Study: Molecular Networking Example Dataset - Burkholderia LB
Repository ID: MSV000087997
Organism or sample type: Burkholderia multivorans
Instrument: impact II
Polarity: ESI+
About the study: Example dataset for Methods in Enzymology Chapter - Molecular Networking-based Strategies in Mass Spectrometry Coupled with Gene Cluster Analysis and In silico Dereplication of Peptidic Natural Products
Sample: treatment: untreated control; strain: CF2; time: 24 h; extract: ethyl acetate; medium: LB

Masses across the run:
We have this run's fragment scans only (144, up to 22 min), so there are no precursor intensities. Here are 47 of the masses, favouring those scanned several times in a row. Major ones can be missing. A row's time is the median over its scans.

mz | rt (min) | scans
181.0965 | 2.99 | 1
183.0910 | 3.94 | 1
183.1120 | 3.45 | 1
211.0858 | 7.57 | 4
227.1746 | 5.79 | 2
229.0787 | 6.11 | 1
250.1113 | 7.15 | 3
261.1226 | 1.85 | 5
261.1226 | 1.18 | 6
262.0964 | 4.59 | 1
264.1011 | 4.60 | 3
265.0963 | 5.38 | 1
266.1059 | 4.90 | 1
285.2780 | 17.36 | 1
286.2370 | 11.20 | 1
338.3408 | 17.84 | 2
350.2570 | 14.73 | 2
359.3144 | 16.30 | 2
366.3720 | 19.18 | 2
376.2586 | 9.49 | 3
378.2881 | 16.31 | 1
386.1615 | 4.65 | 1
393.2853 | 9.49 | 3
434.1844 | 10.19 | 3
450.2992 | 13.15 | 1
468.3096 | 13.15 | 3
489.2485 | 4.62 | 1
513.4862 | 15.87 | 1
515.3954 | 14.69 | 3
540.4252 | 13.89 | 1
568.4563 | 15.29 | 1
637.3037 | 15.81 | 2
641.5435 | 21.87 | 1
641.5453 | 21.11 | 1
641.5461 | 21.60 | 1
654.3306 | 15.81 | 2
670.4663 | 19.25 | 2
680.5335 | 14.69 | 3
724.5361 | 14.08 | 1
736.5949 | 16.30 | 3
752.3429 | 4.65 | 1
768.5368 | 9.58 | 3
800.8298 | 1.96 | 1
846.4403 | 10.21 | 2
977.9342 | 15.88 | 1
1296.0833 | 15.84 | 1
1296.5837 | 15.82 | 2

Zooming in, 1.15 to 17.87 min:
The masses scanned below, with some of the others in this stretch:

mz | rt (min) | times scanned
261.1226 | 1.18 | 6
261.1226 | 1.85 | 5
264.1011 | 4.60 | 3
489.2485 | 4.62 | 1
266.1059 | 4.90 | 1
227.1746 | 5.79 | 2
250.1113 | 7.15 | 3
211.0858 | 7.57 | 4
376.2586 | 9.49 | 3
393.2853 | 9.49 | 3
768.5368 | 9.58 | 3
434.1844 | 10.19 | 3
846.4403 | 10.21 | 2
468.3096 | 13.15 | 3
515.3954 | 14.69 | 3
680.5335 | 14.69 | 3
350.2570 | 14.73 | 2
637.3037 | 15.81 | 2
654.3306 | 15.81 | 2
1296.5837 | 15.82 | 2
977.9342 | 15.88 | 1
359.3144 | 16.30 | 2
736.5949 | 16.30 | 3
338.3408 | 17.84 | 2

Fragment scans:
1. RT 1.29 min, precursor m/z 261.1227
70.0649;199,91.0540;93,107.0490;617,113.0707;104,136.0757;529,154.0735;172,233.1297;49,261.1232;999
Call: Level 3: C14H16N2O3 | [M+H]+ | cyclo(tyrosyl-prolyl) or isomer | O=C1C(Cc2ccc(O)cc2)N=C(O)C2CCCN12. (Carboxylic acids and derivatives)

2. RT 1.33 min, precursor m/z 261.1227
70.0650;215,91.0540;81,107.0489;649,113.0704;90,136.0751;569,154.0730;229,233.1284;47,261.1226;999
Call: C14H16N2O3, [M+H]+: cyclo(tyrosyl-prolyl) or an isomer (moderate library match). N12CCCC1C(O)=NC(Cc1ccc(O)cc1)C2=O. Belongs to Organic acids and derivatives / Carboxylic acids and derivatives.

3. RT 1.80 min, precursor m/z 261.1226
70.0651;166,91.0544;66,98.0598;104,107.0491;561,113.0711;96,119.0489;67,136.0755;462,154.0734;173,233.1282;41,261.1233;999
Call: [M+H]+ of cyclo(tyrosyl-prolyl) (C14H16N2O3); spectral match. O=C1C(Cc2ccc(O)cc2)N=C(O)C2CCCN12. Belongs to Organic acids and derivatives / Carboxylic acids and derivatives.

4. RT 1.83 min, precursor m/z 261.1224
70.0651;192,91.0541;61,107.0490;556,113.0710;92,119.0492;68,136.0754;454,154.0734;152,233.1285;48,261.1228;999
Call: Fragment formulas: 136.0754 C8H10NO+, 107.0490 C7H7O+. Neutral formula C14H16N2O3 ([M+H]+); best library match cyclo(tyrosyl-prolyl), SMILES O=C1C(Cc2ccc(O)cc2)N=C(O)C2CCCN12. Compound class: Organic acids and derivatives > Carboxylic acids and derivatives.

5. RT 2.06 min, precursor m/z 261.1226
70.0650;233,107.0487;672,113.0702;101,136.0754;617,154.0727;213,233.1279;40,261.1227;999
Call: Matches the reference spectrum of cyclo(tyrosyl-prolyl). Formula C14H16N2O3, ion [M+H]+, structure O=C1C(Cc2ccc(O)cc2)N=C(O)C2CCCN12. Belongs to Carboxylic acids and derivatives.

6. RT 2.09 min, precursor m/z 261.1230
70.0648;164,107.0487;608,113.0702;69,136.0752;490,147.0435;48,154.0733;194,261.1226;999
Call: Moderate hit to cyclo(tyrosyl-prolyl), O=C1C(Cc2ccc(O)cc2)N=C(O)C2CCCN12; C14H16N2O3 as [M+H]+. The formula is firmer than the structure. Class: Organic acids and derivatives / Carboxylic acids and derivatives.

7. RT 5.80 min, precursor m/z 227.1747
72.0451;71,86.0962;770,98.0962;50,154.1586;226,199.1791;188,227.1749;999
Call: Likely formula C12H22N2O2 ([M+H]+, ion C12H23N2O2+). Likely class: Carboxylic acids and derivatives.
Candidates for C12H22N2O2 [M+H]+, with the chance of each: Cyclo(L-leucyl-leucyl), CC(C)CC1NC(=O)C(CC(C)C)NC1=O: 0.39; Cyclo-(Leu-Ile), CCC(C)C1N=C(O)C(CC(C)C)N=C1O: 0.06; something else: 0.55

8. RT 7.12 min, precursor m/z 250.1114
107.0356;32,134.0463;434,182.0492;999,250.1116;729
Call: Fragments: 182.0492 C6H8N5S+, 134.0463 C5H4N5+. Likely formula C11H15N5S ([M+H]+, ion C11H16N5S+). Likely class: Imidazopyrimidines.
Candidates for C11H15N5S [M+H]+, with the chance of each: N-(3-methylbut-2-enyl)-2-methylsulfanyl-7H-purin-6-amine, CSc1nc(NCC=C(C)C)c2[nH]cnc2n1: 0.36; 7-[(E)-3-methylbut-1-enyl]-2-methylsulfanylpurin-6-amine, CSc1nc(N)c2c(ncn2C=CC(C)C)n1: 0.05; 2-methylsulfanyl-N-pent-1-enyl-7H-purin-6-amine, CCCC=CNc1nc(SC)nc2nc[nH]c12: 0.05; N-(3-methylbut-1-enyl)-2-methylsulfanyl-7H-purin-6-amine, CSc1nc(NC=CC(C)C)c2[nH]cnc2n1: 0.05; something else: 0.49

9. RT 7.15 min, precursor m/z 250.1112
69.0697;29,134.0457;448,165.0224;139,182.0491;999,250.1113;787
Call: Likely formula C11H15N5S ([M+H]+, ion C11H16N5S+). Likely class: Imidazopyrimidines.
Candidates for C11H15N5S [M+H]+, with the chance of each: N-(3-methylbut-2-enyl)-2-methylsulfanyl-7H-purin-6-amine, CSc1nc(NCC=C(C)C)c2[nH]cnc2n1: 0.34; something else: 0.66

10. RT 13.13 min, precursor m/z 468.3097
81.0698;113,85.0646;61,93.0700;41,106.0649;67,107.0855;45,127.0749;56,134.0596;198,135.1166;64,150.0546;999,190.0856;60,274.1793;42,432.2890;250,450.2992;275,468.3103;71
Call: Likely formula C29H41NO4 ([M+H]+, ion C29H42NO4+). Likely class: Prenol lipids.
Candidates for C29H41NO4 [M+H]+, with the chance of each: Xanthomonic acid, CC(=CCCC(C)=CCc1cc(C(=O)O)ccc1N)CCC=C(C)CCC=C(C)CCC(=O)O: 0.48; something else: 0.52

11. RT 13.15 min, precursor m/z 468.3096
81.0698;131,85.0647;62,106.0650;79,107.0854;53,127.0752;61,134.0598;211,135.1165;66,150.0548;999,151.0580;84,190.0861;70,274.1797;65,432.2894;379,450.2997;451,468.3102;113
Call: Assigned product ions: 450.2997 C29H40NO3+, 432.2894 C29H38NO2+, 150.0548 C8H8NO2+. Likely formula C29H41NO4 ([M+H]+, ion C29H42NO4+). Likely class: Prenol lipids.
Candidates for C29H41NO4 [M+H]+, with the chance of each: Xanthomonic acid, CC(=CCCC(C)=CCc1cc(C(=O)O)ccc1N)CCC=C(C)CCC=C(C)CCC(=O)O: 0.48; something else: 0.52

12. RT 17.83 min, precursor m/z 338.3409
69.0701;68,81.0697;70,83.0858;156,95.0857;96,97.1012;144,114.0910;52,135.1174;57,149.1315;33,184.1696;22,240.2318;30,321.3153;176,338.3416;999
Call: Level 3: C22H43NO | [M+H]+ | FA 22:1 amide or isomer. (fatty acid amide)

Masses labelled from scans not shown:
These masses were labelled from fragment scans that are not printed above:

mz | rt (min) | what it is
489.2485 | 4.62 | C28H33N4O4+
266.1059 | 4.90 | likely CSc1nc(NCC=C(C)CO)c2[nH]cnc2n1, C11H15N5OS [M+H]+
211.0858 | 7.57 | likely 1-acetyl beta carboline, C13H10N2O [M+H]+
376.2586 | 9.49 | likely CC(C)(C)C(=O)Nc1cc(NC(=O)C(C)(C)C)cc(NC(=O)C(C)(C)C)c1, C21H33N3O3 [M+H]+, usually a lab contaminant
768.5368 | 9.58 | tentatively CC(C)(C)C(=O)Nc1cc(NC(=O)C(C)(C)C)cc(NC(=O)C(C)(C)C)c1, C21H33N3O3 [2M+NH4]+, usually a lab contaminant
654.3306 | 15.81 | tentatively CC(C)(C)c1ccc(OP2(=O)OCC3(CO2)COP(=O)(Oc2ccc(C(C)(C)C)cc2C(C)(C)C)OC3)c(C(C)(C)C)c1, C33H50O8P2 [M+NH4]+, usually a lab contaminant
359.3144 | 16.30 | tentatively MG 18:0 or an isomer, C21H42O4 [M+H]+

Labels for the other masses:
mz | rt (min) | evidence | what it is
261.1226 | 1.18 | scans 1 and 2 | tentatively cyclo(tyrosyl-prolyl) or an isomer, C14H16N2O3 [M+H]+
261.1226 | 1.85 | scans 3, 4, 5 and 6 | putatively cyclo(tyrosyl-prolyl), C14H16N2O3 [M+H]+
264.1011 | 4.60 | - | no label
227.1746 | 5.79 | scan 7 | probably C12H22N2O2 [M+H]+
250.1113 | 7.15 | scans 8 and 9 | probably C11H15N5S [M+H]+
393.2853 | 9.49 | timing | probably [M+NH4]+ of the molecule that gives 376.2586 (C21H33N3O3), usually a lab contaminant
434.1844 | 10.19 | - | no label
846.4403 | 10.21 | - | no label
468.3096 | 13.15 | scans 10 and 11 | probably C29H41NO4 [M+H]+
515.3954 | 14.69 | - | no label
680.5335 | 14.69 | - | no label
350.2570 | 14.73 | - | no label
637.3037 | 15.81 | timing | probably [M+H]+ of the molecule that gives 654.3306 (C33H50O8P2), usually a lab contaminant
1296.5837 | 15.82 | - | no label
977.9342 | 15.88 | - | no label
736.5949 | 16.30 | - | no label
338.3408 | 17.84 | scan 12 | tentatively FA 22:1 amide or an isomer, C22H43NO [M+H]+, usually a lab contaminant

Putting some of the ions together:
- At 9.49 min, 2 masses probably come from one molecule, likely CC(C)(C)C(=O)Nc1cc(NC(=O)C(C)(C)C)cc(NC(=O)C(C)(C)C)c1 (C21H33N3O3), usually a lab contaminant: 376.2586 [M+H]+ and 393.2853 [M+NH4]+.
- At 15.81 min, 2 masses probably come from one molecule, tentatively CC(C)(C)c1ccc(OP2(=O)OCC3(CO2)COP(=O)(Oc2ccc(C(C)(C)C)cc2C(C)(C)C)OC3)c(C(C)(C)C)c1 (C33H50O8P2), usually a lab contaminant: 654.3306 [M+NH4]+ and 637.3037 [M+H]+.